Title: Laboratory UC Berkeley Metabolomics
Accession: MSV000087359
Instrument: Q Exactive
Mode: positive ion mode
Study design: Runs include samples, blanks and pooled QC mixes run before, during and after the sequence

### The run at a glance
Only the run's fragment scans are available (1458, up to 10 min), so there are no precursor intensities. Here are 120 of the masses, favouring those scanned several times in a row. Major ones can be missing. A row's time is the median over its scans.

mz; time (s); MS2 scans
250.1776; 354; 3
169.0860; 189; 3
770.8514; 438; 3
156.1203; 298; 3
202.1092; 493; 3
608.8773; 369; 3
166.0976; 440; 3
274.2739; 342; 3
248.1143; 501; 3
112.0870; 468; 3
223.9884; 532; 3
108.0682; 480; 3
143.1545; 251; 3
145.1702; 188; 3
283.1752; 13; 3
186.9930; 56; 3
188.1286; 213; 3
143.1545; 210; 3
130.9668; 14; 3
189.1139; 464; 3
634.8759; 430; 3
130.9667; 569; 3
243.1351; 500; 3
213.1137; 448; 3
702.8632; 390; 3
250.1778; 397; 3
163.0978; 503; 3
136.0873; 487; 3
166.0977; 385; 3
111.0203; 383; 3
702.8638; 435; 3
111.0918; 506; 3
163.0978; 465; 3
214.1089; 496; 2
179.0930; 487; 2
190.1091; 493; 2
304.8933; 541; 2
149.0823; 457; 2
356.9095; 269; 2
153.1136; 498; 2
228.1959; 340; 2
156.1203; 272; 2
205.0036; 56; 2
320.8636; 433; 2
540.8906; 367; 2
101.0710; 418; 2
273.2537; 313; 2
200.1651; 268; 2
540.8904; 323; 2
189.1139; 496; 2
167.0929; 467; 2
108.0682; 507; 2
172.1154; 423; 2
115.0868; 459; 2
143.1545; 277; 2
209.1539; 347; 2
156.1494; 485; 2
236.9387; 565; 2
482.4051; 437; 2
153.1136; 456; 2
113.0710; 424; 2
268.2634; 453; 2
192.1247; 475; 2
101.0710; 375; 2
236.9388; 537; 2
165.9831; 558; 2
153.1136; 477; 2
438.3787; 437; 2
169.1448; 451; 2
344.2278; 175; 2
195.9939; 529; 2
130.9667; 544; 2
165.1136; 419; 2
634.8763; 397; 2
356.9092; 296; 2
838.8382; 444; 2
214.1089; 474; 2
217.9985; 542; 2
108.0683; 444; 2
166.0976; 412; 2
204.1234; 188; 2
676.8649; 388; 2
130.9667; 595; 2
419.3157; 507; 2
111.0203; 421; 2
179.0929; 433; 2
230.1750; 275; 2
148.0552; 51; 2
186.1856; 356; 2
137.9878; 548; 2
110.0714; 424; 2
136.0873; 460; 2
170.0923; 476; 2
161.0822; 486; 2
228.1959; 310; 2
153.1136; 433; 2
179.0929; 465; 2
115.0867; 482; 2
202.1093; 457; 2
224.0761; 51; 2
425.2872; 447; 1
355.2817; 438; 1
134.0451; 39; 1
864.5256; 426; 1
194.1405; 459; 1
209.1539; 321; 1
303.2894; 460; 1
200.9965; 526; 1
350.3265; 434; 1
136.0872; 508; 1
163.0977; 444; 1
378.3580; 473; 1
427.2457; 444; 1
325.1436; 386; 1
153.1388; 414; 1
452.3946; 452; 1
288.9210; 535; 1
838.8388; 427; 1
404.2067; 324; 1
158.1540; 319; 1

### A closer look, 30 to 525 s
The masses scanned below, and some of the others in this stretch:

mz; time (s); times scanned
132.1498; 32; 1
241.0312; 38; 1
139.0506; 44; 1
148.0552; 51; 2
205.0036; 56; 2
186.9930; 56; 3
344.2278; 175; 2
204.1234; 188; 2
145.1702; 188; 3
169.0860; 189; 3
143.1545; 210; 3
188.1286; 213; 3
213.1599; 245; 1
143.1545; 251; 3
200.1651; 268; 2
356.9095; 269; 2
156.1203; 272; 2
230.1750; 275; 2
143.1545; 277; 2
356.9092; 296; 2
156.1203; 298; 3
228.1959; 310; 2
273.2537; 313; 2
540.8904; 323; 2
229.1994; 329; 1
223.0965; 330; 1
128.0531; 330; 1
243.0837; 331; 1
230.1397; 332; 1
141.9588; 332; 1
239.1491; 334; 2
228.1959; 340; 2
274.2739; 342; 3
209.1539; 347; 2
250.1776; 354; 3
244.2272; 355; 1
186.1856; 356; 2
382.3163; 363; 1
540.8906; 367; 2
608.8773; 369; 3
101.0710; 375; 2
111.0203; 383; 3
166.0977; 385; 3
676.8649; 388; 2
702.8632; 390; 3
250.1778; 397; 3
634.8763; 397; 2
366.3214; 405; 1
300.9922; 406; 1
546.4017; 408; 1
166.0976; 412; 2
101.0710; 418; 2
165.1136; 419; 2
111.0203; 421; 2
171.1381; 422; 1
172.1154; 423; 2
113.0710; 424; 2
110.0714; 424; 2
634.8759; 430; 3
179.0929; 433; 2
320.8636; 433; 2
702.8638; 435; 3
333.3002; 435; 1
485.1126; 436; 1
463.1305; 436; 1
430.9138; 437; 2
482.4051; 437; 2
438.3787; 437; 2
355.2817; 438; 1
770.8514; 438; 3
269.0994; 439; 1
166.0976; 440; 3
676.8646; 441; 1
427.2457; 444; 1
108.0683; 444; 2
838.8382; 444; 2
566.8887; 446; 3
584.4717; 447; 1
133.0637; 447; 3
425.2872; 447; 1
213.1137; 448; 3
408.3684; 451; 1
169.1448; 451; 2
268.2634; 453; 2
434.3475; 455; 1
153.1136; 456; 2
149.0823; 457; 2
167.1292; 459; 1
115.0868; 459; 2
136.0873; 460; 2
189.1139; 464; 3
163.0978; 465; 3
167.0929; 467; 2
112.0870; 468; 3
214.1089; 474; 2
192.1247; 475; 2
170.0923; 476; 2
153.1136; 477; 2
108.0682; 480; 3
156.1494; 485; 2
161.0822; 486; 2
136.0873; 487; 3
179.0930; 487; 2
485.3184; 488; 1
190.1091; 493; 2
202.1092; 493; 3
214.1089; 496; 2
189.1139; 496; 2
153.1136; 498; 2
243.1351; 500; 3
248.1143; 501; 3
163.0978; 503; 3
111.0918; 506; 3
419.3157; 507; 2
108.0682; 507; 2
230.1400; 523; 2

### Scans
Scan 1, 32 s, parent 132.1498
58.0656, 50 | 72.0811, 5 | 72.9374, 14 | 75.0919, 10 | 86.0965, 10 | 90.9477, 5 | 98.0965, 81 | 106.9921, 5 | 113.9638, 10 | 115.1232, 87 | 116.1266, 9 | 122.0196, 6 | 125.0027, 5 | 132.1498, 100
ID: Composition C6H18N3+; not identified further.
Annotated peaks: 132.1498 precursor; 115.1232 C6H15N2+ loss of NH3; 86.0965 C5H12N+ loss of CH6N2; 75.0919 C3H11N2+ loss of C3H7N; 72.0811 C4H10N+ loss of C2H8N2; 58.0656 C3H8N+ loss of C3H10N2

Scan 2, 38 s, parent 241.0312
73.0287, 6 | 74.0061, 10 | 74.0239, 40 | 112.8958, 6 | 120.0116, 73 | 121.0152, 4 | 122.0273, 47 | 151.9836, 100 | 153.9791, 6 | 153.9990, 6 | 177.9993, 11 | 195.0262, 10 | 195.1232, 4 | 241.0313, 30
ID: Cystine, C6H12N2O4S2, [M+H]+, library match (level 2). SMILES NC(CSSCC(N)C(=O)O)C(=O)O.
Annotated peaks: 241.0313 precursor; 195.0262 C5H11N2O2S2+ loss of CH2O2; 177.9993 C5H8NO2S2+ loss of CH5NO2; 153.9990 C3H8NO2S2+ loss of C3H5NO2; 151.9836 C3H6NO2S2+ loss of C3H7NO2; 122.0273 C3H8NO2S+ loss of C3H5NO2S; 120.0116 C3H6NO2S+ loss of C3H7NO2S; 74.0239 C2H4NO2+ loss of C4H9NO2S2; 74.0061 C2H4NS+ loss of C4H9NO4S; 73.0287 C3H5O2+ loss of C3H8N2O2S2

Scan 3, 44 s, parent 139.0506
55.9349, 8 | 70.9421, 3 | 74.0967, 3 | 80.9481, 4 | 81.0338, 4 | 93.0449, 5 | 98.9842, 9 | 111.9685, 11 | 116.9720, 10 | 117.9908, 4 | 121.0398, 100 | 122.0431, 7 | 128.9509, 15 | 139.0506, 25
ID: Ion C6H7N2O2+, likely [M+H]+ of C6H6N2O2; structure open.
Possible structures for C6H6N2O2 [M+H]+ (probability): 26% Urocanic acid, O=C(O)C=Cc1cnc[nH]1; 10% 2-aminonicotinic acid, Nc1ncccc1C(=O)O; 64% other
Annotated peaks: 139.0506 precursor; 121.0398 C6H5N2O+ loss of H2O; 93.0449 C5H5N2+ loss of CH2O2

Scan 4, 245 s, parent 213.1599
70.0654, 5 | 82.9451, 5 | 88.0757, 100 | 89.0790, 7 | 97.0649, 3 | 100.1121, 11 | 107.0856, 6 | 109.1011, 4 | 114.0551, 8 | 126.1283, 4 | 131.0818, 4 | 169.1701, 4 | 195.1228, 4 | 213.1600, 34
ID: Ion C11H21N2O2+, likely [M+H]+ of C11H20N2O2; structure open.
Annotated peaks: 213.1600 precursor; 169.1701 C10H21N2+ loss of CO2; 131.0818 C5H11N2O2+ loss of C6H10; 126.1283 C8H16N+ loss of C3H5NO2; 114.0551 C5H8NO2+ loss of C6H13N; 109.1011 C8H13+ loss of C3H8N2O2; 107.0856 C8H11+ loss of C3H10N2O2; 100.1121 C6H14N+ loss of C5H7NO2; 88.0757 C4H10NO+ loss of C7H11NO; 70.0654 C4H8N+ loss of C7H13NO2

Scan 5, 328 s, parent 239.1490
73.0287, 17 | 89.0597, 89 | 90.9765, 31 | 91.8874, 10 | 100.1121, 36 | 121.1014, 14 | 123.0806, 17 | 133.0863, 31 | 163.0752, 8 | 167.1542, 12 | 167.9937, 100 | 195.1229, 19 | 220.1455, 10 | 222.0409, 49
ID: Composition C10H23O6+; not identified further. Much of the strong signal is not assigned to this ion.

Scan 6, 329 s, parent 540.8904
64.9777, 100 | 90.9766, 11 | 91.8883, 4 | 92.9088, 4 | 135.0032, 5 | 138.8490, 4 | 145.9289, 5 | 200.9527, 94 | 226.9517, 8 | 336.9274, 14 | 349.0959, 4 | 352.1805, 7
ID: Reads as inorganic or metal-containing ion.

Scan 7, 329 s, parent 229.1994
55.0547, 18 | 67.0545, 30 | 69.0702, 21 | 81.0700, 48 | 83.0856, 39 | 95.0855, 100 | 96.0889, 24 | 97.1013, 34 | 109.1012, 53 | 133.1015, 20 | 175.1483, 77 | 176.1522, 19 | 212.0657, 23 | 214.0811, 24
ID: Composition C13H26NO2+; not identified further. What was isolated is the M+1 isotope of that ion.

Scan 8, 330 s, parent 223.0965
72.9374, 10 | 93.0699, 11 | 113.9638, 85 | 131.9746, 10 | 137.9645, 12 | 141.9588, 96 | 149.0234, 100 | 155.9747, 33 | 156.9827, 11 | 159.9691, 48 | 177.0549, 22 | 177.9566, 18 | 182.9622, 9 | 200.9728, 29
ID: [M+H]+ of C12H14O4: Diethyl phthalate, CCOC(=O)c1ccccc1C(=O)OCC. Much of the strong signal is not assigned to this ion.

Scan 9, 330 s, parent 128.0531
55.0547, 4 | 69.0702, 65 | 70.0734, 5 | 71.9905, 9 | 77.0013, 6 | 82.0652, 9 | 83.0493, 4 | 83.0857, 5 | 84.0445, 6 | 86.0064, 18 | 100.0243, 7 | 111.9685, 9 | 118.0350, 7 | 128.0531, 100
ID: Ion C6H10NS+, likely [M+H]+ of C6H9NS; structure open.
Possible structures for C6H9NS [M+H]+ (probability): 34% 4-Pentenyl isothiocyanate, C=CCCCN=C=S; 28% 1-isothiocyanato-3-methylbut-1-ene, CC(C)C=CN=C=S; 5% 4-isothiocyanatopent-1-ene, C=CCC(C)N=C=S; 4% C=CC(C)CN=C=S; 29% other
Annotated peaks: 128.0531 precursor; 86.0064 C3H4NS+ loss of C3H6; 82.0652 C5H8N+ loss of CH2S; 71.9905 C2H2NS+ loss of C4H8; 69.0702 C5H9+ loss of CHNS; 55.0547 C4H7+ loss of C2H3NS

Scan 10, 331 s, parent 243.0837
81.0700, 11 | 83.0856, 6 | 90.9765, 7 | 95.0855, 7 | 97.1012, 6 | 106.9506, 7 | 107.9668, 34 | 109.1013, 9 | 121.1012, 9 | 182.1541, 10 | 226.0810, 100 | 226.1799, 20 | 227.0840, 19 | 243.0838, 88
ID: Tentative formulas, best first: C15H15OS+, score 0.63. If C15H15OS+: peaks explained: 95.0855 C7H11+, 81.0700 C6H9+.

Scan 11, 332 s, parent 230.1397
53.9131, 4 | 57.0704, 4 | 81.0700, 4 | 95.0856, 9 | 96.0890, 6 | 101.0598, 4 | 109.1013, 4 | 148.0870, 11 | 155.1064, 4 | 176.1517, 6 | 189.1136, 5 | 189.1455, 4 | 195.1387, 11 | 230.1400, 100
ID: Best ion formula, uncertain: C12H16N5+. A better scan would help confirm this.

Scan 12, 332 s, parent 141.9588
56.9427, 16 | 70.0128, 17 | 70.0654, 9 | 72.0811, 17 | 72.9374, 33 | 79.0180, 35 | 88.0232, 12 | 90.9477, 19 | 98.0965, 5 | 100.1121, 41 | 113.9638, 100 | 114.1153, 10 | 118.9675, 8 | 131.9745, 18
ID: Reads as inorganic or metal-containing ion. A better scan would help confirm this.

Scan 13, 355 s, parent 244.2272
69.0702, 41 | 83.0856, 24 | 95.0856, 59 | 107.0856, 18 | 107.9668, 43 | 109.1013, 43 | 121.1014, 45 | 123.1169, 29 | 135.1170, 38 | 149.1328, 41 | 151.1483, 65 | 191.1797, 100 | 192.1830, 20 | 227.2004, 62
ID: Composition C14H30NO2+; not identified further.
Annotated peaks: 227.2004 C14H27O2+ loss of NH3; 191.1797 C14H23+ loss of 2 H2O + NH3; 151.1483 C11H19+; 149.1328 C11H17+; 123.1169 C9H15+; 121.1014 C9H13+; 109.1013 C8H13+; 107.0856 C8H11+; 95.0856 C7H11+; 83.0856 C6H11+ loss of C8H19NO2; 69.0702 C5H9+ loss of C9H21NO2

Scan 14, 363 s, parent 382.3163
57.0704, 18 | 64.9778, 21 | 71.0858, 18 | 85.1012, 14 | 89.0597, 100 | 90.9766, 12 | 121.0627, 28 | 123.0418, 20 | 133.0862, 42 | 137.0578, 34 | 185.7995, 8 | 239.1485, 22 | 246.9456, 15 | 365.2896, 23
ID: Ion C19H44NO6+, likely [M+NH4]+ of C19H40O6; structure open.
Possible structures for C19H40O6 [M+NH4]+ (probability): 41% 3,6,9,12,15-Pentaoxatetracosan-1-ol, CCCCCCCCCOCCOCCOCCOCCOCCO; 12% CCC(C)CCCCCOCCOCCOCCOCCOCCO; 6% CC(C)CCCCCCOCCOCCOCCOCCOCCO; 4% CCCC(C)CCCCOCCOCCOCCOCCOCCO; 3% CCCCCC(C)CCOCCOCCOCCOCCOCCO; 34% other
Annotated peaks: 365.2896 C19H41O6+ loss of NH3; 239.1485 C10H23O6+ loss of C9H21N; 133.0862 C6H13O3+; 89.0597 C4H9O2+; 85.1012 C6H13+; 71.0858 C5H11+; 57.0704 C4H9+

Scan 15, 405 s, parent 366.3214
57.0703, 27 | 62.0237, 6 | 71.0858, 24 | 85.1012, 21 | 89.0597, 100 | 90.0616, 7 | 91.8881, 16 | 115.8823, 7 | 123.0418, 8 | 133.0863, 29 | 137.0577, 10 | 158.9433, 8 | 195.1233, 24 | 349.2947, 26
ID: Ion C19H44NO5+, likely [M+NH4]+ of C19H40O5; structure open. Likely class: Organooxygen compounds.
Possible structures for C19H40O5 [M+NH4]+ (probability): 50% 2-[2-[2-(2-undecoxyethoxy)ethoxy]ethoxy]ethanol, CCCCCCCCCCCOCCOCCOCCOCCO; 4% 2-[2-[2-[2-(9-methyldecoxy)ethoxy]ethoxy]ethoxy]ethanol, CC(C)CCCCCCCCOCCOCCOCCOCCO; 46% other
Annotated peaks: 349.2947 C19H41O5+ loss of NH3; 195.1233 C8H19O5+ loss of C11H25N; 85.1012 C6H13+; 71.0858 C5H11+; 57.0703 C4H9+

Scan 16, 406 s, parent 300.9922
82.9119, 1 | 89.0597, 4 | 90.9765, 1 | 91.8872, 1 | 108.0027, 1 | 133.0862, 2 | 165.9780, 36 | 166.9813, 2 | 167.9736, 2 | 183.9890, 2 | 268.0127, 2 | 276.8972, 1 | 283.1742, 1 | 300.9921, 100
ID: Ion C14H9N2S3+, likely [M+H]+ of C14H8N2S3; structure open.
Possible structures for C14H8N2S3 [M+H]+ (probability): 23% 2-(1,3-benzothiazol-2-ylsulfanyl)-1,3-benzothiazole, c1ccc2sc(Sc3nc4ccccc4s3)nc2c1; 8% 1-isothiocyanato-4-(4-isothiocyanatophenyl)sulfanylbenzene, S=C=Nc1ccc(Sc2ccc(N=C=S)cc2)cc1; 69% other
Annotated peaks: 300.9921 precursor; 165.9780 C7H4NS2+ loss of C7H5NS

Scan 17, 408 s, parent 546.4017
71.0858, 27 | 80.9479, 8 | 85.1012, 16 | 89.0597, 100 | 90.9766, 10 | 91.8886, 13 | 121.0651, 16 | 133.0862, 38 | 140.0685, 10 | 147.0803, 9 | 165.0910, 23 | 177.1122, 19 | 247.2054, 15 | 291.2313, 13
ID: Ion C29H56NO8+, likely [M+NH4]+ of C29H52O8; structure open. Likely class: Phenol ethers.
Possible structures for C29H52O8 [M+NH4]+ (probability): 49% CCCCCCCCCc1ccc(OCCOCCOCCOCCOCCOCCOCCO)cc1; 6% CCCCCCC(C)(C)c1ccc(OCCOCCOCCOCCOCCOCCOCCO)cc1; 5% CCC(C)CCC(CC)c1ccc(OCCOCCOCCOCCOCCOCCOCCO)cc1; 3% CC(C)CCCCCCc1ccc(OCCOCCOCCOCCOCCOCCOCCO)cc1; 37% other
Annotated peaks: 291.2313 C19H31O2+; 247.2054 C17H27O+; 165.0910 C10H13O2+; 147.0803 C10H11O+; 121.0651 C8H9O+; 85.1012 C6H13+; 71.0858 C5H11+

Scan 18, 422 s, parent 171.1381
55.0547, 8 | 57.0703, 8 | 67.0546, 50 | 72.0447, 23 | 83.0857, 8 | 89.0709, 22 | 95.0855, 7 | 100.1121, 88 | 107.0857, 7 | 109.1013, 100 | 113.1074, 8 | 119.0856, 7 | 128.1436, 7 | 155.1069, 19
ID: Ion C10H19O2+, likely [M+H]+ of C10H18O2; structure open.
Possible structures for C10H18O2 [M+H]+ (probability): 34% Citronellic acid, CC(C)=CCCC(C)CC(=O)O; 5% Multistriatin, CCC12OCC(O1)C(C)CC2C; 4% delta-Decalactone, CCCCCC1CCCC(=O)O1; 57% other
Annotated peaks: 155.1069 C9H15O2+ loss of CH4; 119.0856 C9H11+; 109.1013 C8H13+ loss of C2H6O2; 107.0857 C8H11+; 95.0855 C7H11+ loss of C3H8O2; 83.0857 C6H11+ loss of C4H8O2; 67.0546 C5H7+ loss of C5H12O2; 57.0703 C4H9+ loss of C6H10O2; 55.0547 C4H7+ loss of C6H12O2

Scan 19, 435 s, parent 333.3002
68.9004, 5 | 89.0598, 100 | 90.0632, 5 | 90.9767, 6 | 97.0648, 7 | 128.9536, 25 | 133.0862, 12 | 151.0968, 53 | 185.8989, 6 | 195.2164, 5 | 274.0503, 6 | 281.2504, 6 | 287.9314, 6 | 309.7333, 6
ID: [M+H]+ of C19H40O4; a weak lead is 2-[2-(2-tridecoxyethoxy)ethoxy]ethanol, CCCCCCCCCCCCCOCCOCCOCCO or something close to it. Likely class: Organooxygen compounds.
Annotated peaks: 151.0968 C6H15O4+ loss of C13H26; 97.0648 C6H9O+

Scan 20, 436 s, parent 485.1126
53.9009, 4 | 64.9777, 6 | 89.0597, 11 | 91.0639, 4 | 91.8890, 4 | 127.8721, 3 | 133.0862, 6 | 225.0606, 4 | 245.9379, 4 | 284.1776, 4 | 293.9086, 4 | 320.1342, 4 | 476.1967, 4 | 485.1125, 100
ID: Composition C23H21F3N2NaO3S+; not identified further. This ion alone may not settle the call.

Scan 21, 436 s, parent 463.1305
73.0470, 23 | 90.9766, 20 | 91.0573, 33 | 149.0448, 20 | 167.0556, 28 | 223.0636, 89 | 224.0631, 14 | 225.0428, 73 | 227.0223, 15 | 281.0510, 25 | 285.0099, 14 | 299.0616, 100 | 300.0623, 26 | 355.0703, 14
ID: Unassigned.

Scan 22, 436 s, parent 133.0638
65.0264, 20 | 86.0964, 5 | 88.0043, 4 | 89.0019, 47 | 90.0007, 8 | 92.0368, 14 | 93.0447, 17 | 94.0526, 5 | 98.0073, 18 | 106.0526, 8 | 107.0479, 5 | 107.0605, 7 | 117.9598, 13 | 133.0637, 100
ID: Precursor loses HCN to 106.0526. Low-mass fragments fit 93.0447 C5H5N2+, 86.0964 C5H12N+.

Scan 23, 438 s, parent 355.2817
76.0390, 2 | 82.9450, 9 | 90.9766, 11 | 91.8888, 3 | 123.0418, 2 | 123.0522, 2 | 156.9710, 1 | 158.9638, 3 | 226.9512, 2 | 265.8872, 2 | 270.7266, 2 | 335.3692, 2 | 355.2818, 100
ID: Appears at about the same time as scan 19, and together they fit one molecule, C19H40O4, as [M+H]+ there and [M+Na]+ here. So this ion is probably C19H40NaO4+.

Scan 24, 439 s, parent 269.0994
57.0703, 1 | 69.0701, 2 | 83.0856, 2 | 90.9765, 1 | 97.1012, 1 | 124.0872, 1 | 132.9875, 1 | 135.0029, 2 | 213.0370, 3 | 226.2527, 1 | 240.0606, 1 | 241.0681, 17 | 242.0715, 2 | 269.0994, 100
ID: Likely 2,4-Diethyl-thioxanthen-9-one, CCc1cc(CC)c2sc3ccccc3c(=O)c2c1 (C17H16OS, [M+H]+).
Possible structures for C17H16OS [M+H]+ (probability): 83% 2,4-Diethyl-thioxanthen-9-one, CCc1cc(CC)c2sc3ccccc3c(=O)c2c1; 17% other
Annotated peaks: 269.0994 precursor; 241.0681 C15H13OS+ loss of C2H4; 213.0370 C13H9OS+ loss of C4H8; 83.0856 C6H11+ loss of C11H6OS; 69.0701 C5H9+; 57.0703 C4H9+

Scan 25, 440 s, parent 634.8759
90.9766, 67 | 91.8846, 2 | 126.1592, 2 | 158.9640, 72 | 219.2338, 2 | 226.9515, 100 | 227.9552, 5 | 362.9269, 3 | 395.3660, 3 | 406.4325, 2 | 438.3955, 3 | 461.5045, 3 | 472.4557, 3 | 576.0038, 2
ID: Reads as salt cluster ion.

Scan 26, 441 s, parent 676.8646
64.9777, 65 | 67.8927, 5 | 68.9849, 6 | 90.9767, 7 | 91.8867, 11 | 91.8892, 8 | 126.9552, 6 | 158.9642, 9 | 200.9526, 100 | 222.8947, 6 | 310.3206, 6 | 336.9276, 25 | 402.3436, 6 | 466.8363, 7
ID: Reads as inorganic or metal-containing ion.

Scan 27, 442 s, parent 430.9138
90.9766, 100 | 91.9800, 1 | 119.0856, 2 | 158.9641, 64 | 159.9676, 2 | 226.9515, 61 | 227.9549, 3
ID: Reads as salt cluster ion.

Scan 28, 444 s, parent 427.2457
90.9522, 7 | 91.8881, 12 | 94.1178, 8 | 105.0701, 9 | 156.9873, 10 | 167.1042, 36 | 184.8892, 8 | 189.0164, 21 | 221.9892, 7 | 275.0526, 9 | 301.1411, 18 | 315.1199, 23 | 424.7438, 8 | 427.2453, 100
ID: Best ion formula, uncertain: C24H36NaO5+.
Annotated peaks: 427.2453 precursor; 315.1199 C16H20NaO5+ loss of C8H16; 301.1411 C16H22NaO4+ loss of C8H14O; 189.0164 C8H6NaO4+; 167.1042 C8H16NaO2+; 105.0701 C8H9+

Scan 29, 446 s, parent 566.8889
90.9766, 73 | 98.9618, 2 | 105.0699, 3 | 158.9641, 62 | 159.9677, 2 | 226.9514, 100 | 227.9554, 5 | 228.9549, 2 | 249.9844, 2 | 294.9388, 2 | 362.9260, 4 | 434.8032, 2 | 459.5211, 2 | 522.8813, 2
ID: Reads as salt cluster ion.

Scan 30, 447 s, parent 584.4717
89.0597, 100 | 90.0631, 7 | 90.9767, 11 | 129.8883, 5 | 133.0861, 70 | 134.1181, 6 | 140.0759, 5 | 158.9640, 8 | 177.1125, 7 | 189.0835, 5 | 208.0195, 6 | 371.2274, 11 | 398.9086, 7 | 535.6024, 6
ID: [M+NH4]+ of C30H62O9; a weak lead is CCCCCCCCCCCCCCOCCOCCOCCOCCOCCOCCOCCOCCO or something close to it. Likely class: Organooxygen compounds.
Annotated peaks: 371.2274 C16H35O9+; 177.1125 C8H17O4+; 133.0861 C6H13O3+; 89.0597 C4H9O2+

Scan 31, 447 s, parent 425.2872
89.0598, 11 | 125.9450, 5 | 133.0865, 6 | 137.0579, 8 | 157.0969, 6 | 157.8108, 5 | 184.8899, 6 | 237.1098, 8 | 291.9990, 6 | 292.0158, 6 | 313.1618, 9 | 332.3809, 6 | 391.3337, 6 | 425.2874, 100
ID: Best ion formula, uncertain: C22H42NaO6+. A better scan would help confirm this.

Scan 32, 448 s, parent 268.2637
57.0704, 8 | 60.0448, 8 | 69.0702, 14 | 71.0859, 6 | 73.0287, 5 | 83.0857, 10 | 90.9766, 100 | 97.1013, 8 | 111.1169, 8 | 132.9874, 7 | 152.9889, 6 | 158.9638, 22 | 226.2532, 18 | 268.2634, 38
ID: Best ion formula, uncertain: C17H34NO+. A better scan would help confirm this. Much of the strong signal is not assigned to this ion.

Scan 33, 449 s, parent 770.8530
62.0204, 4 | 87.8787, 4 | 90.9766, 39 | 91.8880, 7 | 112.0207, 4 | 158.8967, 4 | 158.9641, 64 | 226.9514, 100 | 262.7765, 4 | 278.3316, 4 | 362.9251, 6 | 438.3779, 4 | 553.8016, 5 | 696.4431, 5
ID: Reads as salt cluster ion. A better scan would help confirm this.

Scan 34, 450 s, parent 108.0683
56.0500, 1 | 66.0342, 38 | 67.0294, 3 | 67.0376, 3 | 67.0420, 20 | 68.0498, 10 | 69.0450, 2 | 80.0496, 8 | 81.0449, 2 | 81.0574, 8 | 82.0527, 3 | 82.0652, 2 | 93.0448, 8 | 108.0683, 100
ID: Precursor loses HCN to 81.0574. Low-mass fragments fit 93.0448 C5H5N2+, 81.0449 C4H5N2+, 80.0496 C5H6N+, 69.0450 C3H5N2+, 68.0498 C4H6N+, 67.0294 C3H3N2+, 66.0342 C4H4N+.

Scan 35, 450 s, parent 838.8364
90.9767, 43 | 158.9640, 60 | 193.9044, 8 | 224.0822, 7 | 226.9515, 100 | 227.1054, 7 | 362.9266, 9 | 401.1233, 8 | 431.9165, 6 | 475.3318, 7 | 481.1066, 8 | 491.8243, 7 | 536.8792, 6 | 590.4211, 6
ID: Reads as salt cluster ion. A better scan would help confirm this.

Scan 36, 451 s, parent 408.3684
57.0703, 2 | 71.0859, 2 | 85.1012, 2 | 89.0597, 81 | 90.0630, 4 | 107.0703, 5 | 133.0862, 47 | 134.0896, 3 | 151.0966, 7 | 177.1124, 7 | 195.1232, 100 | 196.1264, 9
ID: [M+NH4]+ of C22H46O5; a weak lead is 2-[2-[2-(2-tetradecoxyethoxy)ethoxy]ethoxy]ethanol, CCCCCCCCCCCCCCOCCOCCOCCOCCO or something close to it.
Annotated peaks: 195.1232 C8H19O5+; 151.0966 C6H15O4+; 107.0703 C4H11O3+

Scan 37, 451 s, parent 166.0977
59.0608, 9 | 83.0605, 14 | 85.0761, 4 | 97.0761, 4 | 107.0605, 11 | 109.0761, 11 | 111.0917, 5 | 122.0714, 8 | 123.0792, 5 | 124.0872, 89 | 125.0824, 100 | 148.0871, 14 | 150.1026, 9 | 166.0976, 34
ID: Ion C8H12N3O+, likely [M+H]+ of C8H11N3O; structure open.
Possible structures for C8H11N3O [M+H]+ (probability): 9% N-(2,5-dimethylpyrimidin-4-yl)acetamide, CC(=O)Nc1nc(C)ncc1C (in silico); 4% CC(=O)Nc1cnc(C)nc1C (in silico); 4% CC(=O)Nc1nc(C)cnc1C (in silico); 83% other
Annotated peaks: 166.0976 precursor; 148.0871 C8H10N3+ loss of H2O; 124.0872 C6H10N3+ loss of C2H2O; 122.0714 C6H8N3+ loss of C2H4O; 111.0917 C6H11N2+ loss of C2HNO; 109.0761 C6H9N2+ loss of C2H3NO; 107.0605 C6H7N2+ loss of C2H5NO; 83.0605 C4H7N2+ loss of C4H5NO; 59.0608 C2H7N2+ loss of C6H5NO

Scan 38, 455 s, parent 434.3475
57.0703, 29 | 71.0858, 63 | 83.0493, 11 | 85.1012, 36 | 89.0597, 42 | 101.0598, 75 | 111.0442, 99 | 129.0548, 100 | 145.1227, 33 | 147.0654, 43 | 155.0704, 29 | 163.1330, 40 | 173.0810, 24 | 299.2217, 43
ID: Ion C23H48NO6+, likely [M+NH4]+ of C23H44O6; structure open. Likely class: Fatty Acyls.
Possible structures for C23H44O6 [M+NH4]+ (probability): 17% CCCCCCCCCOC(=O)CCCCC(=O)OCCOCCOCCCC (in silico); 83% other
Annotated peaks: 173.0810 C8H13O4+; 163.1330 C8H19O3+; 155.0704 C8H11O3+; 147.0654 C6H11O4+; 145.1227 C8H17O2+; 129.0548 C6H9O3+; 111.0442 C6H7O2+; 101.0598 C5H9O2+; 85.1012 C6H13+; 83.0493 C5H7O+; 71.0858 C5H11+; 57.0703 C4H9+

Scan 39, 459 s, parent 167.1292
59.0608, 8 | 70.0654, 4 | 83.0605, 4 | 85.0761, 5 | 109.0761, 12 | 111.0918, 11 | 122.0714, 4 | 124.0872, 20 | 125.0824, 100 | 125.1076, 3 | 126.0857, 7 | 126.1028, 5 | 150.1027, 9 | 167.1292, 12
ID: Composition C8H15N4+; not identified further.
Annotated peaks: 167.1292 precursor; 150.1027 C8H12N3+ loss of NH3; 126.1028 C6H12N3+ loss of C2H3N; 125.0824 C5H9N4+ loss of C3H6; 124.0872 C6H10N3+ loss of C2H5N; 111.0918 C6H11N2+ loss of C2H4N2; 109.0761 C6H9N2+ loss of C2H6N2; 85.0761 C4H9N2+ loss of C4H6N2; 83.0605 C4H7N2+ loss of C4H8N2; 70.0654 C4H8N+ loss of C4H7N3; 59.0608 C2H7N2+ loss of C6H8N2

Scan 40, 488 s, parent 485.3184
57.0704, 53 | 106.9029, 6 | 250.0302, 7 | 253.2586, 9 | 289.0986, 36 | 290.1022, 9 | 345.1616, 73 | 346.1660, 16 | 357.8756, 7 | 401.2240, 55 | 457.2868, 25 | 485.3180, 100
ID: Ion C30H46O3P+, likely [M+H]+ of C30H45O3P; structure open.
Possible structures for C30H45O3P [M+H]+ (probability): 19% CCOp1oc2c(C(C)(C)C)cc(C(C)(C)C)cc2c2cc(C(C)(C)C)cc(C(C)(C)C)c2o1; 81% other
Annotated peaks: 485.3180 precursor; 457.2868 C28H42O3P+ loss of C2H4; 401.2240 C24H34O3P+ loss of C6H12; 345.1616 C20H26O3P+ loss of C10H20; 289.0986 C16H18O3P+ loss of C14H28; 57.0704 C4H9+

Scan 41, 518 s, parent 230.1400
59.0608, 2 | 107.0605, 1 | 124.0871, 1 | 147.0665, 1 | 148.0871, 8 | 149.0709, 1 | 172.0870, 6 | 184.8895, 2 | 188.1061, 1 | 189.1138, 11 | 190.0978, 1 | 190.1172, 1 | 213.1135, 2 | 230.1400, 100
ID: Composition C12H16N5+; not identified further. Likely class: Diazines.
Annotated peaks: 230.1400 precursor; 213.1135 C12H13N4+ loss of NH3; 189.1138 C10H13N4+ loss of C2H3N; 172.0870 C10H10N3+ loss of C2H6N2; 148.0871 C8H10N3+ loss of C4H6N2; 147.0665 C7H7N4+ loss of C5H9N; 124.0871 C6H10N3+ loss of C6H6N2; 107.0605 C6H7N2+ loss of C6H9N3; 59.0608 C2H7N2+ loss of C10H9N3

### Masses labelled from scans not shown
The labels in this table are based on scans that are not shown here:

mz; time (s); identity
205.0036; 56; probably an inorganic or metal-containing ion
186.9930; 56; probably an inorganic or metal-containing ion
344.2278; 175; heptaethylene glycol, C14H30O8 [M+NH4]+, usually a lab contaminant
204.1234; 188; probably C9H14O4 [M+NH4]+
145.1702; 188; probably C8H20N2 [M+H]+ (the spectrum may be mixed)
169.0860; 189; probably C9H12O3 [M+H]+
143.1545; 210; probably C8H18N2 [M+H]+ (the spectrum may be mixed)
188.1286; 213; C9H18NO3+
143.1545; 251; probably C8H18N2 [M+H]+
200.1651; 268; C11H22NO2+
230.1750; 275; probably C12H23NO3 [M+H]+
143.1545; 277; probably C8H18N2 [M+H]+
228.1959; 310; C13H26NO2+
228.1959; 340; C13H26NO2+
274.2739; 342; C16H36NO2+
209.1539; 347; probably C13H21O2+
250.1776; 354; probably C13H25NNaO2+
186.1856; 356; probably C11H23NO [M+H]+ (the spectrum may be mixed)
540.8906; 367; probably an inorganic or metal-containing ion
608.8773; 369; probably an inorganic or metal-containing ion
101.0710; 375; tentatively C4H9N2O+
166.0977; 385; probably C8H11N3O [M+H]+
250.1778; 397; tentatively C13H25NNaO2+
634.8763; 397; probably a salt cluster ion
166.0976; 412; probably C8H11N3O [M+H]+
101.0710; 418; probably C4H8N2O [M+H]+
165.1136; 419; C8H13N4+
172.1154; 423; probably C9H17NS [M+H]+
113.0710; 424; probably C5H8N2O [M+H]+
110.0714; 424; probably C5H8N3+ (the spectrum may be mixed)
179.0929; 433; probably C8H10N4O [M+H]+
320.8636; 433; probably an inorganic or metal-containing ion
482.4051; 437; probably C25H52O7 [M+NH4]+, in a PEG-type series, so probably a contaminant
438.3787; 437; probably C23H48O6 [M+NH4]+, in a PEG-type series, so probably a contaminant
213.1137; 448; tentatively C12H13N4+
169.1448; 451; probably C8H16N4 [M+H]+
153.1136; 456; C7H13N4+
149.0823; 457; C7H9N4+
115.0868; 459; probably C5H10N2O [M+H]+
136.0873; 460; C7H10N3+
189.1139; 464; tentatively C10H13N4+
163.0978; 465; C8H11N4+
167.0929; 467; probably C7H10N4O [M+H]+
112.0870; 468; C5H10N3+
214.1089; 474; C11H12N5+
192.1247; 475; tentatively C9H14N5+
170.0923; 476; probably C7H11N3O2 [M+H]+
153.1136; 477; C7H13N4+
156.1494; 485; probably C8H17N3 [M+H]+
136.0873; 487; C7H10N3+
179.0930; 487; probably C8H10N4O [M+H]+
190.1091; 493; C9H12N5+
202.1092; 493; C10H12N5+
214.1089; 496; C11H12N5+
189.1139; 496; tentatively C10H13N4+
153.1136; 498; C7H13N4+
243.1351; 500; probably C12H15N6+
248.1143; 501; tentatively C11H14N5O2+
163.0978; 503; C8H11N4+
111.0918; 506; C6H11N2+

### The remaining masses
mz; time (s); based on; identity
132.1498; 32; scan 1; C6H18N3+
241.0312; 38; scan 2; putatively Cystine, C6H12N2O4S2 [M+H]+
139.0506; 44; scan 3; probably C6H6N2O2 [M+H]+
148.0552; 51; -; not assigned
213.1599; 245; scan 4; probably C11H20N2O2 [M+H]+
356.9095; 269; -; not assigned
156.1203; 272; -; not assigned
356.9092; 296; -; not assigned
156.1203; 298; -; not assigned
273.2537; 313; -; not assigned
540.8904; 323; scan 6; probably an inorganic or metal-containing ion
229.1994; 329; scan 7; perhaps an isotope peak of C13H26NO2+
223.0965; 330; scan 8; likely Diethyl phthalate, C12H14O4 [M+H]+ (the spectrum may be mixed), usually a lab contaminant
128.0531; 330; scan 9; probably C6H9NS [M+H]+
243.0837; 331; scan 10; not assigned
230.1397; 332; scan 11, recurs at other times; tentatively C12H16N5+ (perhaps background, or a peak's tail)
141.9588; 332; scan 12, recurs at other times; probably an inorganic or metal-containing ion (perhaps background, or a peak's tail)
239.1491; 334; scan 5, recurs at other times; probably C10H23O6+ (the spectrum may be mixed) (perhaps background, or a peak's tail)
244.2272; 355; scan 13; C14H30NO2+
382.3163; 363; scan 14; probably C19H40O6 [M+NH4]+
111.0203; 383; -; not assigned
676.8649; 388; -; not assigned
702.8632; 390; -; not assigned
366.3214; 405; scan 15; probably C19H40O5 [M+NH4]+
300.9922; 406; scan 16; probably C14H8N2S3 [M+H]+
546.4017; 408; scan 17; probably C29H52O8 [M+NH4]+
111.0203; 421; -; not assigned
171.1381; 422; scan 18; probably C10H18O2 [M+H]+
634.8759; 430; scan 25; probably a salt cluster ion
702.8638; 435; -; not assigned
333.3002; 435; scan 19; tentatively 2-[2-(2-tridecoxyethoxy)ethoxy]ethanol or an isomer, C19H40O4 [M+H]+, usually a lab contaminant
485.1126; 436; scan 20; probably C23H21F3N2NaO3S+
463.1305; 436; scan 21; not assigned
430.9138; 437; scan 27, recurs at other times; probably a salt cluster ion (perhaps background, or a peak's tail)
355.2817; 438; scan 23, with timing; probably [M+Na]+ of the molecule that gives 333.3002 (tentatively 2-[2-(2-tridecoxyethoxy)ethoxy]ethanol or an isomer), usually a lab contaminant
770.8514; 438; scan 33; probably a salt cluster ion
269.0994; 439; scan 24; likely 2,4-Diethyl-thioxanthen-9-one, C17H16OS [M+H]+, usually a lab contaminant
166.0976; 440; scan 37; probably C8H11N3O [M+H]+
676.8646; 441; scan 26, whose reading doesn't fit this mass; not assigned
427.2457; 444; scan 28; tentatively C24H36NaO5+
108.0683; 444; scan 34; not assigned
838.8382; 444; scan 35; probably a salt cluster ion
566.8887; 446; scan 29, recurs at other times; probably a salt cluster ion (perhaps background, or a peak's tail)
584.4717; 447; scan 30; tentatively CCCCCCCCCCCCCCOCCOCCOCCOCCOCCOCCOCCOCCO or an isomer, C30H62O9 [M+NH4]+, usually a lab contaminant
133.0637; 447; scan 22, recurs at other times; not assigned (perhaps background, or a peak's tail)
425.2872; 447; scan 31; tentatively C22H42NaO6+
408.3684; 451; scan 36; tentatively 2-[2-[2-(2-tetradecoxyethoxy)ethoxy]ethoxy]ethanol or an isomer, C22H46O5 [M+NH4]+, usually a lab contaminant
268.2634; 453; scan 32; tentatively C17H34NO+ (the spectrum may be mixed)
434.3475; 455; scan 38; probably C23H44O6 [M+NH4]+
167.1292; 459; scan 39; C8H15N4+
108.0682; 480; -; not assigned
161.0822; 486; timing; probably [M+H-H2O]+ of the molecule that gives 179.0930 (C8H10N4O)
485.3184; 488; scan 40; probably C30H45O3P [M+H]+
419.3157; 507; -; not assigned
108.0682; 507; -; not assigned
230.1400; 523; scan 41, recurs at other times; C12H16N5+ (perhaps background, or a peak's tail)

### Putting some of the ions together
- At 435 s, 2 masses probably come from one molecule, tentatively 2-[2-(2-tridecoxyethoxy)ethoxy]ethanol or an isomer (C19H40O4), usually a lab contaminant: 333.3002 [M+H]+ and 355.2817 [M+Na]+.
- At 487 s, 2 masses probably come from one molecule, C8H10N4O: 179.0930 [M+H]+ and 161.0822 [M+H-H2O]+.